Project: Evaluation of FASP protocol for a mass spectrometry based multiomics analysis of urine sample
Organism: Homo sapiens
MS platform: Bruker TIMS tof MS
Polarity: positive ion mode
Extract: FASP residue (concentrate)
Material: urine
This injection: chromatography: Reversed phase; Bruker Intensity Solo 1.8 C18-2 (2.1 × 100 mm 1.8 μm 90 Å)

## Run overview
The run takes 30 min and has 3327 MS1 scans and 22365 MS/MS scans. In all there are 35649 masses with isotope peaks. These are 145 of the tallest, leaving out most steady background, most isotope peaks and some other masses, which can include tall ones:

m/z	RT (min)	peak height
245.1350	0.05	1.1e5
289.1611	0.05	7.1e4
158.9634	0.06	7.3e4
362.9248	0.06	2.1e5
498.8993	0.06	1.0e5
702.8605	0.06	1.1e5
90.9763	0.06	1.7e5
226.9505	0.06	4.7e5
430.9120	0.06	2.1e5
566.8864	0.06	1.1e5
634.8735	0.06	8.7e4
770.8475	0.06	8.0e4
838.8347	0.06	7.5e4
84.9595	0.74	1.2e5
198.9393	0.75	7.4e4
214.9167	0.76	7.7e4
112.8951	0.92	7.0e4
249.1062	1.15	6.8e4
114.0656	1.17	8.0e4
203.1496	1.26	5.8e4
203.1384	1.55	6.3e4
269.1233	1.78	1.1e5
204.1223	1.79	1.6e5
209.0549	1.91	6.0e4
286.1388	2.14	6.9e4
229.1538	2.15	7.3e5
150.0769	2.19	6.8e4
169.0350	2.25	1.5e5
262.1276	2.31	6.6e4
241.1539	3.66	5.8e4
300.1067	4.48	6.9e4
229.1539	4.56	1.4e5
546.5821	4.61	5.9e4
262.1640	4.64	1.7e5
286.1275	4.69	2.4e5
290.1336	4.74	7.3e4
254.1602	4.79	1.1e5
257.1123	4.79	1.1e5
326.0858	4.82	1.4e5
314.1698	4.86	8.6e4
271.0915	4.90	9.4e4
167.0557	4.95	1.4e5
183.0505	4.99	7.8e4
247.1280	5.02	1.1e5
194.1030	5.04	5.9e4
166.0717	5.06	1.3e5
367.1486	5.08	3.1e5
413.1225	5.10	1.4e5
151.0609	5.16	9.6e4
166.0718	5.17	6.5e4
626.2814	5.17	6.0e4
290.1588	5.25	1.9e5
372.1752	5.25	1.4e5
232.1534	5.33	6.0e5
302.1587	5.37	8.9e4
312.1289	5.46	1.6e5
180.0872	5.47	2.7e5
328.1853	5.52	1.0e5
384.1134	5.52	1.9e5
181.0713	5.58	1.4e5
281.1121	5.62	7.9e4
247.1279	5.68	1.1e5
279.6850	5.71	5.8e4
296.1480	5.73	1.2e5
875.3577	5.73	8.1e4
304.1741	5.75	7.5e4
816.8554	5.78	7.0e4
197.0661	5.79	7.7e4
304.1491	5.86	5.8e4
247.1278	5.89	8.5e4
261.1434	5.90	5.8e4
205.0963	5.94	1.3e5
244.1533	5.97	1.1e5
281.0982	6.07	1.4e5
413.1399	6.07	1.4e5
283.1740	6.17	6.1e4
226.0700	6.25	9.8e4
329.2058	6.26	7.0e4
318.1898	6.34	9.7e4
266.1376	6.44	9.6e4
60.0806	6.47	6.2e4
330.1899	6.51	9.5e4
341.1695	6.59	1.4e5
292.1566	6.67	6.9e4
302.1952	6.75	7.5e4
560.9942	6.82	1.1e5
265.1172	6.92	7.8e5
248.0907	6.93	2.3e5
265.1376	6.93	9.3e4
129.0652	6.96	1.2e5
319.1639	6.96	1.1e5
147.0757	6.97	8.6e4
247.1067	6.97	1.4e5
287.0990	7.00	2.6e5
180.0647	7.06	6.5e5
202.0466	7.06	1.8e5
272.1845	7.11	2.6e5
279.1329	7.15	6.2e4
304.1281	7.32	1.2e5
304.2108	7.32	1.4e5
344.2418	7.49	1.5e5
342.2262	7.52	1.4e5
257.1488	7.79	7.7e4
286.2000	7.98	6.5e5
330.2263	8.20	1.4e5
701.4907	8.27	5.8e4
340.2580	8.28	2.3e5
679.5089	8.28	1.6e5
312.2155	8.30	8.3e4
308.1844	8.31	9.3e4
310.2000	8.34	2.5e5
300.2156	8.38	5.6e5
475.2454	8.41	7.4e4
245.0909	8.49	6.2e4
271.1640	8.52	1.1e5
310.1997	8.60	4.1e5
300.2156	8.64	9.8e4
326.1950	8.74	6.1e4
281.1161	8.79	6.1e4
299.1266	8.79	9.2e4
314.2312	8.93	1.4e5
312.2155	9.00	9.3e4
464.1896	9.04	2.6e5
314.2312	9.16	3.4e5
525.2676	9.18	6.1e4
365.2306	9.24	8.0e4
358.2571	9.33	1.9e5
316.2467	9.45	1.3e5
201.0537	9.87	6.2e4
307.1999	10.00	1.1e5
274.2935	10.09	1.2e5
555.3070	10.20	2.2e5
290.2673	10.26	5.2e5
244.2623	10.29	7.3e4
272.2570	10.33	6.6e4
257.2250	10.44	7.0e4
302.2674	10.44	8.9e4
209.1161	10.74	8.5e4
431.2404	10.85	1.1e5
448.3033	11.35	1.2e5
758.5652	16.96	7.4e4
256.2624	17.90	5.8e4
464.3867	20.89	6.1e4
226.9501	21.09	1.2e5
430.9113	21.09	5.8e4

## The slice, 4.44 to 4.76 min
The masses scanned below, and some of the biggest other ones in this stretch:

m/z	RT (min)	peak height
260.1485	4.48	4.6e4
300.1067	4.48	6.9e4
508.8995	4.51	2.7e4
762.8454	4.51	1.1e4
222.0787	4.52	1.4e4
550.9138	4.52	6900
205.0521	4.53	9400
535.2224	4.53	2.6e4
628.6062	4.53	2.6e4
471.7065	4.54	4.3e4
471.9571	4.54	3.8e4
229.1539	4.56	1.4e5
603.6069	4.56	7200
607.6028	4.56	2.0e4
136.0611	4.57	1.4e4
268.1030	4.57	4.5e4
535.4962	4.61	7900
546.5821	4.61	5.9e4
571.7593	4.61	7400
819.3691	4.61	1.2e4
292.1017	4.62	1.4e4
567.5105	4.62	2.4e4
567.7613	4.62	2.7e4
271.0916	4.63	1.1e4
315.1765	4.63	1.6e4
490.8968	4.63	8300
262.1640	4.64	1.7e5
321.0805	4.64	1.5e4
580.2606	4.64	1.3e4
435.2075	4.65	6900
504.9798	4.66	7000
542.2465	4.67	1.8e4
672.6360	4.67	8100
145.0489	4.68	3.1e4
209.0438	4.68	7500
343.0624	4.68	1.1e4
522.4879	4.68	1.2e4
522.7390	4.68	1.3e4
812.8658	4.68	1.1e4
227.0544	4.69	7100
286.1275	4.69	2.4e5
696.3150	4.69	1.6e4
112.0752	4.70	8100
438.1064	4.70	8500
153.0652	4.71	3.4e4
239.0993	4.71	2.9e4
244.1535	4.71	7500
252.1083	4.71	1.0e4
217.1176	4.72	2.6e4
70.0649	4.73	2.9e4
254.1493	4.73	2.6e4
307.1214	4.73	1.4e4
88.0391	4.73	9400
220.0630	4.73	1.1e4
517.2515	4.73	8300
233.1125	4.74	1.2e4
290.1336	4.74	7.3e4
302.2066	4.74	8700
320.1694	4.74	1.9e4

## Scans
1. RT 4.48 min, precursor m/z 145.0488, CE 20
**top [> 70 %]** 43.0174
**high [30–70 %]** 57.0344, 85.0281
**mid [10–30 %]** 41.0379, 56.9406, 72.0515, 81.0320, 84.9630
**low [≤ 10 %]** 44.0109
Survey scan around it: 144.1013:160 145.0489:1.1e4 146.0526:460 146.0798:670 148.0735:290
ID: The ion is C6H9O4+. Estimated probability 0.97.
Peak formulas, by exact mass:
- 85.0281 C4H5O2+ loss of C2H4O2
- 43.0174 C2H3O+
- 41.0379 C3H5+

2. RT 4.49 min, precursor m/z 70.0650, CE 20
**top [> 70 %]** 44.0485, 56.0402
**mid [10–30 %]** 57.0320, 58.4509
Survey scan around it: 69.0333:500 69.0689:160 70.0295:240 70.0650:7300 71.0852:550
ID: The ion is C4H8N+. A better scan would help confirm this. Much of the strong signal is not assigned to this ion.

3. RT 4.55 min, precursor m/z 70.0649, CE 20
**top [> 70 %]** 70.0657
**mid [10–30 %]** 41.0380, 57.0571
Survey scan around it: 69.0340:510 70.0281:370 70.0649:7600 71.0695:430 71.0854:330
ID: The ion is C4H8N+. A better scan would help confirm this. Estimated probability 0.95.
Peak formulas, by exact mass:
- 70.0657 C4H8N+ (precursor)
- 41.0380 C3H5+ loss of CH3N
Structure candidates for C4H7N [M+H]+, most likely first:
- 2-methylcyclopropan-1-imine, CC1CC1=N (0.07)
- N-methylprop-2-yn-1-amine, C#CCNC (0.03)
- none of these (0.90)

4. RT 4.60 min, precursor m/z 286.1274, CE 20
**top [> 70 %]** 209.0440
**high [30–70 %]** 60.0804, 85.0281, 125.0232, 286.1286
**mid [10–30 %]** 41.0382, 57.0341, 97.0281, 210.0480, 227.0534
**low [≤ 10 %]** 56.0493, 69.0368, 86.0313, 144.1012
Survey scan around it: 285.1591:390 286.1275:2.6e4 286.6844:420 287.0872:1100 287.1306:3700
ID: C13H20NO6+; most likely C13H19NO6 as [M+H]+. No structure assigned. Estimated probability 0.84.
Peak formulas, by exact mass:
- 286.1286 C13H20NO6+ (precursor)
- 227.0534 C10H11O6+ loss of C3H9N
- 209.0440 C10H9O5+
- 144.1012 C7H14NO2+
- 125.0232 C6H5O3+
- 97.0281 C5H5O2+
- 85.0281 C4H5O2+
- 60.0804 C3H10N+
- 57.0341 C3H5O+
- 56.0493 C3H6N+
- 41.0382 C3H5+
Structure candidates for C13H19NO6 [M+H]+, most likely first:
- 5-hydroxymethyl-2-furoylcarnitine, C[N+](C)(C)CC(CC(=O)[O-])OC(=O)c1ccc(CO)o1 (0.51)
- C=C(C(=C)C(=O)OC(CC(=O)[O-])C[N+](C)(C)C)C(=O)O (0.06)
- none of these (0.43)

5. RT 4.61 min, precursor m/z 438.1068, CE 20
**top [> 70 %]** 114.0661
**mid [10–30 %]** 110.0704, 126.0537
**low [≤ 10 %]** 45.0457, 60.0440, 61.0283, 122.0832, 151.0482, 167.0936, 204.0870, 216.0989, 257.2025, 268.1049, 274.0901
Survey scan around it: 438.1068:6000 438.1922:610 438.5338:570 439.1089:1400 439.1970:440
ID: By mass alone: 114.0661 C4H8N3O+, 110.0704 C5H8N3+, 61.0283 C2H5O2+, 60.0440 C2H6NO+.

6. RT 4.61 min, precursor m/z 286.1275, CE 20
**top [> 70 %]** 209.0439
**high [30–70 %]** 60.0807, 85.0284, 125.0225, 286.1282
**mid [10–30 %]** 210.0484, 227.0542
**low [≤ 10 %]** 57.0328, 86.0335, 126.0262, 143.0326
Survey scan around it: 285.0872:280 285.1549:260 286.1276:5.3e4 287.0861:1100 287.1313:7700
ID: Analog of CAR 6:1;O2; mass difference -4.0313, -H4. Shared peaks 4, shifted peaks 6. That gives C13H19NO6 ([M+H]+). The link is tentative.
Peak formulas, by exact mass:
- 286.1282 C13H20NO6+ (precursor)
- 227.0542 C10H11O6+ loss of C3H9N
- 209.0439 C10H9O5+
- 125.0225 C6H5O3+
- 85.0284 C4H5O2+
- 60.0807 C3H10N+
- 57.0328 C3H5O+

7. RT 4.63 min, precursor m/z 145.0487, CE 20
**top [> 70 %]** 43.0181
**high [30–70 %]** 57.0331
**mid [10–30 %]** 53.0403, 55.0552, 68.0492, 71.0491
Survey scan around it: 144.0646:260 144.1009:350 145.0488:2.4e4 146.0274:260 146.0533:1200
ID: Tentative composition C6H9O4+. Estimated probability 0.87.
Peak formulas, by exact mass:
- 71.0491 C4H7O+ loss of C2H2O3
- 57.0331 C3H5O+ loss of C3H4O3
- 43.0181 C2H3O+

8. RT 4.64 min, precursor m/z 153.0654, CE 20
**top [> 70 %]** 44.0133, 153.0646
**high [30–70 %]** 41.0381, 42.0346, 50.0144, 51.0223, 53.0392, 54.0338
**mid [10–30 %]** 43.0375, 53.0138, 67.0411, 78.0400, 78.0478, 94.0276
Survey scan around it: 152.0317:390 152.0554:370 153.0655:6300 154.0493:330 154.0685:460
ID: Tentative composition C7H9N2O2+. Estimated probability 0.70.
Peak formulas, by exact mass:
- 153.0646 C7H9N2O2+ (precursor)
- 94.0276 C5H4NO+ loss of C2H5NO
- 54.0338 C3H4N+ loss of C4H5NO2
- 53.0392 C4H5+
- 53.0138 C2HN2+
- 51.0223 C4H3+
- 50.0144 C4H2+•
- 44.0133 CH2NO+
- 42.0346 C2H4N+
- 41.0381 C3H5+
Structure candidates for C7H8N2O2 [M+H]+, most likely first:
- 4-(1-aminobut-3-ynyl)-2H-1,2-oxazol-5-one, C#CCC(N)c1c[nH]oc1=O (0.17)
- 5-(1-aminobut-3-ynyl)-1,2-oxazol-3-one, C#CCC(N)c1cc(=O)[nH]o1 (0.03)
- none of these (0.80)

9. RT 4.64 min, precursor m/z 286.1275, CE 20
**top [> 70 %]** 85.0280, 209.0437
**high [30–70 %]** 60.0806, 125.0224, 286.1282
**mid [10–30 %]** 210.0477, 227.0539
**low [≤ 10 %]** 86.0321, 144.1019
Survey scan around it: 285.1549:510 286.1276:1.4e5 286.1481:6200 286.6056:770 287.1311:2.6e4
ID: Tentatively 5-hydroxymethyl-2-furoylcarnitine, C[N+](C)(C)CC(CC(=O)[O-])OC(=O)c1ccc(CO)o1 (C13H19NO6, [M+H]+). Estimated probability 0.51.
Peak formulas, by exact mass:
- 286.1282 C13H20NO6+ (precursor)
- 227.0539 C10H11O6+ loss of C3H9N
- 209.0437 C10H9O5+
- 144.1019 C7H14NO2+
- 125.0224 C6H5O3+
- 85.0280 C4H5O2+
- 60.0806 C3H10N+
Structure candidates for C13H19NO6 [M+H]+, most likely first:
- 5-hydroxymethyl-2-furoylcarnitine, C[N+](C)(C)CC(CC(=O)[O-])OC(=O)c1ccc(CO)o1 (0.51)
- C=C(C(=C)C(=O)OC(CC(=O)[O-])C[N+](C)(C)C)C(=O)O (0.06)
- none of these (0.43)

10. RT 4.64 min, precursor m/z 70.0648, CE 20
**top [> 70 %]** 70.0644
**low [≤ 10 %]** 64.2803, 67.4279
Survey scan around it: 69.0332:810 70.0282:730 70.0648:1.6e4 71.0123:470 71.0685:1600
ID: The ion is C4H8N+. Possibly formed in the source.

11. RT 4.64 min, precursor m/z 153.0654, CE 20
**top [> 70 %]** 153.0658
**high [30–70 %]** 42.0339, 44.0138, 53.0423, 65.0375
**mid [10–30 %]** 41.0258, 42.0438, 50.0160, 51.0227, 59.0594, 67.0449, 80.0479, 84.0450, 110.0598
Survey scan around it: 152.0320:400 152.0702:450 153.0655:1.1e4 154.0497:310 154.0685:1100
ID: C7H8N2O2, seen as [M+H]+; assigned to N1-Methyl-2-pyridone-5-carboxamide, Cn1cc(C(N)=O)ccc1=O. Estimated probability 0.93. Class: Pyridines and derivatives. A better scan would help confirm this.
Peak formulas, by exact mass:
- 153.0658 C7H9N2O2+ (precursor)
- 110.0598 C6H8NO+ loss of HNCO
- 84.0450 C4H6NO+ loss of C3H3NO
- 65.0375 C5H5+ loss of C2H4N2O2
- 51.0227 C4H3+
- 44.0138 CH2NO+
- 42.0339 C2H4N+
Structure candidates for C7H8N2O2 [M+H]+, most likely first:
- N1-Methyl-2-pyridone-5-carboxamide, Cn1cc(C(N)=O)ccc1=O (0.93)
- none of these (0.07)

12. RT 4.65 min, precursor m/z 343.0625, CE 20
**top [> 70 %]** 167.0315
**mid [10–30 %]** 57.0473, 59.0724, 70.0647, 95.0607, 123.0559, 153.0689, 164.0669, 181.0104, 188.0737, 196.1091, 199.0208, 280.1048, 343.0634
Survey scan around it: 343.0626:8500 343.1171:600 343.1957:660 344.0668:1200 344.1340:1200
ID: Mass differences fit C6H10O5 to 181.0104, C6H8O6 to 167.0315. By mass alone: 70.0647 C4H8N+.

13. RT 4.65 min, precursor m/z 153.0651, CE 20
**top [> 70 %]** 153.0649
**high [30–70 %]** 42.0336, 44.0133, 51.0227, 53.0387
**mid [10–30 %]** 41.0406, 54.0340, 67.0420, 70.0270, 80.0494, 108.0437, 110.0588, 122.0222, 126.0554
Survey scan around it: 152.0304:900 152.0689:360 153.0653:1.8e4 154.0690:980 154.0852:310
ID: N1-Methyl-2-pyridone-5-carboxamide, Cn1cc(C(N)=O)ccc1=O or a close isomer (C7H8N2O2, [M+H]+). Estimated probability 0.93. Class: Pyridines and derivatives.
Peak formulas, by exact mass:
- 153.0649 C7H9N2O2+ (precursor)
- 126.0554 C6H8NO2+ loss of HCN
- 122.0222 C6H4NO2+ loss of CH5N
- 110.0588 C6H8NO+ loss of HNCO
- 108.0437 C6H6NO+ loss of CH3NO
- 80.0494 C5H6N+ loss of C2H3NO2
- 54.0340 C3H4N+ loss of C4H5NO2
- 53.0387 C4H5+
- 51.0227 C4H3+
- 44.0133 CH2NO+
- 42.0336 C2H4N+
Structure candidates for C7H8N2O2 [M+H]+, most likely first:
- N1-Methyl-2-pyridone-5-carboxamide, Cn1cc(C(N)=O)ccc1=O (0.48)
- none of these (0.52)

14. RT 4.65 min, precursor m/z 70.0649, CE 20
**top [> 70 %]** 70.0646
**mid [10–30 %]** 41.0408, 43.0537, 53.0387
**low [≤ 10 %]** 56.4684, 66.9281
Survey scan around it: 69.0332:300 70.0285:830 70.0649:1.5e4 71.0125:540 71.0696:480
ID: Tentative composition C4H8N+. Estimated probability 0.78.
Peak formulas, by exact mass:
- 70.0646 C4H8N+ (precursor)
- 53.0387 C4H5+ loss of NH3
- 43.0537 C3H7+ loss of HCN

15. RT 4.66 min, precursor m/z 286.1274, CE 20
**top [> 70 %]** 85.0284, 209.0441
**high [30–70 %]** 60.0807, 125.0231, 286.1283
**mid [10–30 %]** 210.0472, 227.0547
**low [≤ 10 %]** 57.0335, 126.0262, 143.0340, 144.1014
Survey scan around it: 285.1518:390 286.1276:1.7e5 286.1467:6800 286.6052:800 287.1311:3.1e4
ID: Tentatively 5-hydroxymethyl-2-furoylcarnitine, C[N+](C)(C)CC(CC(=O)[O-])OC(=O)c1ccc(CO)o1 (C13H19NO6, [M+H]+). Estimated probability 0.51.
Peak formulas, by exact mass:
- 286.1283 C13H20NO6+ (precursor)
- 227.0547 C10H11O6+ loss of C3H9N
- 209.0441 C10H9O5+
- 144.1014 C7H14NO2+
- 143.0340 C6H7O4+
- 125.0231 C6H5O3+
- 85.0284 C4H5O2+
- 60.0807 C3H10N+
- 57.0335 C3H5O+
Structure candidates for C13H19NO6 [M+H]+, most likely first:
- 5-hydroxymethyl-2-furoylcarnitine, C[N+](C)(C)CC(CC(=O)[O-])OC(=O)c1ccc(CO)o1 (0.51)
- C=C(C(=C)C(=O)OC(CC(=O)[O-])C[N+](C)(C)C)C(=O)O (0.06)
- none of these (0.43)

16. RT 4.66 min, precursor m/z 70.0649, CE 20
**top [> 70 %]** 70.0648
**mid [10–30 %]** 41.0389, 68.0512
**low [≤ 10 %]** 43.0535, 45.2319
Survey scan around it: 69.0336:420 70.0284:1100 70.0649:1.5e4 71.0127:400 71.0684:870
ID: The ion is C4H8N+. Possibly formed in the source. Estimated probability 0.99.
Peak formulas, by exact mass:
- 70.0648 C4H8N+ (precursor)
- 43.0535 C3H7+ loss of HCN
- 41.0389 C3H5+ loss of CH3N

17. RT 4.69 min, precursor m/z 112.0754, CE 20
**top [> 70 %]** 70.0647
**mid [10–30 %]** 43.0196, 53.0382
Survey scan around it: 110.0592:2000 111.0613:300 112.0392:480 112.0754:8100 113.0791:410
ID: The ion is C6H10NO+. Possibly formed in the source. Estimated probability 0.99.
Peak formulas, by exact mass:
- 70.0647 C4H8N+ loss of C2H2O
- 53.0382 C4H5+ loss of C2H5NO

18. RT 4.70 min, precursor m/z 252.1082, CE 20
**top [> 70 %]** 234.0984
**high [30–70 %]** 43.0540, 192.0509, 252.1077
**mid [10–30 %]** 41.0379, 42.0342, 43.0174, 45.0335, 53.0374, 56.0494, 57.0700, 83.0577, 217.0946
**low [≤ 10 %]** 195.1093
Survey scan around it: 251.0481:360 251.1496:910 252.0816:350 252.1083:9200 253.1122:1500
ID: Best formula C10H13N5O3 as [M+H]+; not identified further.
Peak formulas, by exact mass:
- 252.1077 C10H14N5O3+ (precursor)
- 234.0984 C10H12N5O2+ loss of H2O
- 217.0946 C10H11N5O+•
- 192.0509 C7H6N5O2+ loss of C3H8O
- 57.0700 C4H9+
- 56.0494 C3H6N+
- 45.0335 C2H5O+
- 43.0540 C3H7+
- 43.0174 C2H3O+
- 42.0342 C2H4N+
- 41.0379 C3H5+

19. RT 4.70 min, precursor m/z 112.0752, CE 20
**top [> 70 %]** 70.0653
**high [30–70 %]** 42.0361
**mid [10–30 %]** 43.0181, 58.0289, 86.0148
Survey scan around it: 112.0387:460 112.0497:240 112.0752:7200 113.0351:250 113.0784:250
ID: The ion is C6H10NO+. Possibly formed in the source. Estimated probability 1.00.
Peak formulas, by exact mass:
- 70.0653 C4H8N+ loss of C2H2O
- 58.0289 C2H4NO+ loss of C4H6
- 43.0181 C2H3O+ loss of C4H7N

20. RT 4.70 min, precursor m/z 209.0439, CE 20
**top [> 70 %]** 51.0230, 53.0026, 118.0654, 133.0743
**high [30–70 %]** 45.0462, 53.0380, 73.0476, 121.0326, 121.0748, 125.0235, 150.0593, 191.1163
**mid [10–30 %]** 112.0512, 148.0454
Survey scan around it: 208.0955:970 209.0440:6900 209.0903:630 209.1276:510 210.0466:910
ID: Elutes with scan 9, which has this ion among its fragments, so it may be a piece formed before the scan. Going by this scan only: By mass alone: 125.0235 C6H5O3+, 53.0380 C4H5+, 51.0230 C4H3+.

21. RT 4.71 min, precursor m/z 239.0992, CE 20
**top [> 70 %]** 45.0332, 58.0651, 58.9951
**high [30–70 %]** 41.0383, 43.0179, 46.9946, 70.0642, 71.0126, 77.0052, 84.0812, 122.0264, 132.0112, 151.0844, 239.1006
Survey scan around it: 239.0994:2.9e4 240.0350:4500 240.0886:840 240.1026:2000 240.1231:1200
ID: [M+Na]+ of C9H16N2O4, probably 2,5-Bis(acetylamino)pentanoic acid, CC(=O)NCCCC(NC(C)=O)C(=O)O. Another ion of the same compound would help confirm this. Estimated probability 0.81.
Peak formulas, by exact mass:
- 239.1006 C9H16N2NaO4+ (precursor)
- 151.0844 C6H12N2NaO+ loss of C3H4O3
- 84.0812 C5H10N+
- 71.0126 C3H3O2+
- 70.0642 C4H8N+
- 58.0651 C3H8N+
- 45.0332 C2H5O+
- 43.0179 C2H3O+
- 41.0383 C3H5+

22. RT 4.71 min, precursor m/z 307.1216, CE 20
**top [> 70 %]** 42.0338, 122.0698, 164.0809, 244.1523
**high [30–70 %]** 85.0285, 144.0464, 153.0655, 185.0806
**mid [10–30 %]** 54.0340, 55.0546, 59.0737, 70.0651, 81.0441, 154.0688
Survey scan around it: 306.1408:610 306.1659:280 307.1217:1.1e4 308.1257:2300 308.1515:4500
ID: Tentative composition C14H19N4O2S+. A better scan would help confirm this. Estimated probability 0.86.
Peak formulas, by exact mass:
- 185.0806 C10H9N4+
- 164.0809 C8H10N3O+
- 153.0655 C7H9N2O2+
- 144.0464 C6H10NOS+
- 122.0698 C6H8N3+
- 85.0285 C4H5O2+
- 81.0441 C4H5N2+
- 70.0651 C4H8N+
- 55.0546 C4H7+
- 54.0340 C3H4N+
- 42.0338 C2H4N+
Structure candidates for C14H19N4O2S [M]+, most likely first:
- CC(=O)OCCc1sc[n+](Cc2cnc(C)nc2N)c1C (0.16)
- CC(=O)Nc1ccc(C[n+]2csc(CCO)c2C)c(N)n1 (0.03)
- none of these (0.81)

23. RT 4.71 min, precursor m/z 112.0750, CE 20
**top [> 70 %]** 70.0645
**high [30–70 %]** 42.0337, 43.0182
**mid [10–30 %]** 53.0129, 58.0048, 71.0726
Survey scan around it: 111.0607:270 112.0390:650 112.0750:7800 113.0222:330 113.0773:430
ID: The ion is C6H10NO+. Possibly formed in the source. Estimated probability 1.00.
Peak formulas, by exact mass:
- 70.0645 C4H8N+ loss of C2H2O
- 43.0182 C2H3O+ loss of C4H7N
- 42.0337 C2H4N+ loss of C4H6O

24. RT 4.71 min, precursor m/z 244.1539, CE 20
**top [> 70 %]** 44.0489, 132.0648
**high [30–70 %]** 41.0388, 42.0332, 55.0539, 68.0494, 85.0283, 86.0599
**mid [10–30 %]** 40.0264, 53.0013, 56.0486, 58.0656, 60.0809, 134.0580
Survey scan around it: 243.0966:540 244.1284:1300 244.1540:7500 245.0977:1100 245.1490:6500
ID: Tentative composition C12H22NO4+. A better scan would help confirm this. Estimated probability 0.78.
Peak formulas, by exact mass:
- 132.0648 C5H10NO3+
- 86.0599 C4H8NO+
- 85.0283 C4H5O2+
- 68.0494 C4H6N+
- 60.0809 C3H10N+
- 58.0656 C3H8N+
- 56.0486 C3H6N+
- 55.0539 C4H7+
- 53.0013 C3HO+
- 44.0489 C2H6N+
- 42.0332 C2H4N+
- 41.0388 C3H5+

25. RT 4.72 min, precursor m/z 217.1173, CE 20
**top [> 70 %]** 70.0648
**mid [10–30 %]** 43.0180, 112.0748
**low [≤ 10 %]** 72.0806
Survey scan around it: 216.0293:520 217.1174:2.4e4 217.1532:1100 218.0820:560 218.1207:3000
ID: Appears at about the same time as scan 21, and together they fit one molecule, C9H16N2O4, as [M+Na]+ there and [M+H]+ here. [M+H]+ of C9H16N2O4, probably 2,5-Bis(acetylamino)pentanoic acid, CC(=O)NCCCC(NC(C)=O)C(=O)O. Estimated probability 0.83. Class: Carboxylic acids and derivatives.
Peak formulas, by exact mass:
- 112.0748 C6H10NO+
- 72.0806 C4H10N+
- 70.0648 C4H8N+
- 43.0180 C2H3O+
Structure candidates for C9H16N2O4 [M+H]+, most likely first:
- 2,5-Bis(acetylamino)pentanoic acid, CC(=O)NCCCC(NC(C)=O)C(=O)O (0.83)
- none of these (0.17)

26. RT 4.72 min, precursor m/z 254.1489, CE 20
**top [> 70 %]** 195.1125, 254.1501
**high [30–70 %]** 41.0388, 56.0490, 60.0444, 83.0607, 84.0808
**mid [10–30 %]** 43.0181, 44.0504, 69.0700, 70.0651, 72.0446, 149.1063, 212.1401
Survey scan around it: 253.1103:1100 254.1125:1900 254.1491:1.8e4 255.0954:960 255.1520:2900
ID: C12H20N3O3+ fits the precursor's mass; [M+H]+ of C12H19N3O3. Structure not assigned.
Peak formulas, by exact mass:
- 254.1501 C12H20N3O3+ (precursor)
- 195.1125 C10H15N2O2+ loss of C2H5NO
- 149.1063 C9H13N2+
- 84.0808 C5H10N+
- 83.0607 C4H7N2+
- 72.0446 C3H6NO+
- 70.0651 C4H8N+
- 69.0700 C5H9+
- 60.0444 C2H6NO+
- 56.0490 C3H6N+
- 43.0181 C2H3O+
- 41.0388 C3H5+

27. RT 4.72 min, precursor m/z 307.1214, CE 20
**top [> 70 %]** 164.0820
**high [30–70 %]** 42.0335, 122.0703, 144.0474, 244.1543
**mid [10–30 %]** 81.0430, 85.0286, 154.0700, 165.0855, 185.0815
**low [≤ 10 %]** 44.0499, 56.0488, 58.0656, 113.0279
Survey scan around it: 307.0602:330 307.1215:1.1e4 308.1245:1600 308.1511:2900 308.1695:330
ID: C14H19N4O2S+; most likely C14H19N4O2S as [M]+. No structure assigned. Estimated probability 0.95. Class: Diazines.
Peak formulas, by exact mass:
- 185.0815 C10H9N4+
- 164.0820 C8H10N3O+
- 144.0474 C6H10NOS+
- 122.0703 C6H8N3+
- 85.0286 C4H5O2+
- 58.0656 C3H8N+
- 56.0488 C3H6N+
- 44.0499 C2H6N+
- 42.0335 C2H4N+
Structure candidates for C14H19N4O2S [M]+, most likely first:
- CC(=O)Nc1nc(C)ncc1C[n+]1csc(CCO)c1C (in silico) (0.13)
- CC(=O)OCCc1sc[n+](Cc2cnc(C)nc2N)c1C (0.08)
- none of these (0.79)

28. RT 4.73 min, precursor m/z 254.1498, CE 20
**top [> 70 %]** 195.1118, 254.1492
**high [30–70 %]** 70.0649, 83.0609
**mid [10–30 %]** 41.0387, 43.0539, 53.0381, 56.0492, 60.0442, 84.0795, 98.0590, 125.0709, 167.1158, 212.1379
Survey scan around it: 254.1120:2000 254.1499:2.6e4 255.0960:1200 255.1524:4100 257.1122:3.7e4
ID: By mass alone: 125.0709 C6H9N2O+, 70.0649 C4H8N+, 60.0442 C2H6NO+, 56.0492 C3H6N+, 53.0381 C4H5+, 43.0539 C3H7+, 41.0387 C3H5+.

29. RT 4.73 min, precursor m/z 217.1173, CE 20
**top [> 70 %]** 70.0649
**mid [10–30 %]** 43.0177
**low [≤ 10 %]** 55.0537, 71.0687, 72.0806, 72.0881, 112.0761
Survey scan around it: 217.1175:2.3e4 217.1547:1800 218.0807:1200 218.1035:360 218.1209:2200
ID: Elutes with scan 21, and together they fit one molecule, C9H16N2O4, as [M+Na]+ there and [M+H]+ here. The ion is then C9H17N2O4+.
Peak formulas, by exact mass:
- 112.0761 C6H10NO+
- 72.0806 C4H10N+
- 70.0649 C4H8N+
- 55.0537 C4H7+
- 43.0177 C2H3O+

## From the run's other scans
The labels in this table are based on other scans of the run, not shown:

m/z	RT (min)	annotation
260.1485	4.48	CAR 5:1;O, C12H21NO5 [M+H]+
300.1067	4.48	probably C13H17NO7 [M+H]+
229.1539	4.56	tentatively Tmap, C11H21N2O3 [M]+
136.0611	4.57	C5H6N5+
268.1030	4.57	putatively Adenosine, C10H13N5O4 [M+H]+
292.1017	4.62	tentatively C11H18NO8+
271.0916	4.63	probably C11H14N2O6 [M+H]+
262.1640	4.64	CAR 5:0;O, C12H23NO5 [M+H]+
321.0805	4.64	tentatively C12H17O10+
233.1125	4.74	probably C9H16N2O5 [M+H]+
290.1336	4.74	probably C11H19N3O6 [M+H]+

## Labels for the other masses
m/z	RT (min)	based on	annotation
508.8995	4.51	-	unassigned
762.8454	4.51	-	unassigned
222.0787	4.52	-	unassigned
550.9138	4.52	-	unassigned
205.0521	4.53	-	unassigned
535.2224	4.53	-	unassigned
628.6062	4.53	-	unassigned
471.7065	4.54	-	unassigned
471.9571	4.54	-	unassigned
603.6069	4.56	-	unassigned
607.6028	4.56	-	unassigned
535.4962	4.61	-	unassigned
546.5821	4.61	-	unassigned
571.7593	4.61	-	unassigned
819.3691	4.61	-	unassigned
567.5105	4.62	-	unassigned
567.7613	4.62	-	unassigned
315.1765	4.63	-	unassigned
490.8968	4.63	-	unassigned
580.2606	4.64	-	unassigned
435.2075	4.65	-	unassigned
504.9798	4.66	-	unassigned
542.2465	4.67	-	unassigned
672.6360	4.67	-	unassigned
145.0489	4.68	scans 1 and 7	C6H9O4+
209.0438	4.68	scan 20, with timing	probably an in-source fragment of the molecule that gives 286.1275 (tentatively 5-hydroxymethyl-2-furoylcarnitine)
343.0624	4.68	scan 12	unassigned
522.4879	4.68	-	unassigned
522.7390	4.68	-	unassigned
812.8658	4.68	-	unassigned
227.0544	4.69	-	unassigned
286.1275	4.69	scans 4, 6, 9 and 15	tentatively 5-hydroxymethyl-2-furoylcarnitine, C13H19NO6 [M+H]+
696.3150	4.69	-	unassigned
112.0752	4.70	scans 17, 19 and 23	C6H10NO+
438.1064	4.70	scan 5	unassigned
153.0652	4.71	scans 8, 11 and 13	likely N1-Methyl-2-pyridone-5-carboxamide, C7H8N2O2 [M+H]+
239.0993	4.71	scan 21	likely 2,5-Bis(acetylamino)pentanoic acid, C9H16N2O4 [M+Na]+
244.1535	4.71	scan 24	tentatively C12H22NO4+
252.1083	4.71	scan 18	probably C10H13N5O3 [M+H]+
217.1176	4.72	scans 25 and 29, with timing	probably [M+H]+ of the molecule that gives 239.0993 (likely 2,5-Bis(acetylamino)pentanoic acid)
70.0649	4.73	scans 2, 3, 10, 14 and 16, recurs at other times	probably C4H8N+ (the spectrum may be mixed) (perhaps background, or a peak's tail)
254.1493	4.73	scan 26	probably C12H19N3O3 [M+H]+
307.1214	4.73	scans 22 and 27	probably C14H19N4O2S [M]+
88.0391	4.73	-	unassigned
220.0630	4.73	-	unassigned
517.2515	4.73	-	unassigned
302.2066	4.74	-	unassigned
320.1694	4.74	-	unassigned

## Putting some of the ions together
- At 4.69 min, 2 masses probably come from one molecule, tentatively 5-hydroxymethyl-2-furoylcarnitine (C13H19NO6): 286.1275 [M+H]+ and 209.0438 fragment.
- At 4.71 min, 2 masses probably come from one molecule, likely 2,5-Bis(acetylamino)pentanoic acid (C9H16N2O4): 239.0993 [M+Na]+ and 217.1176 [M+H]+.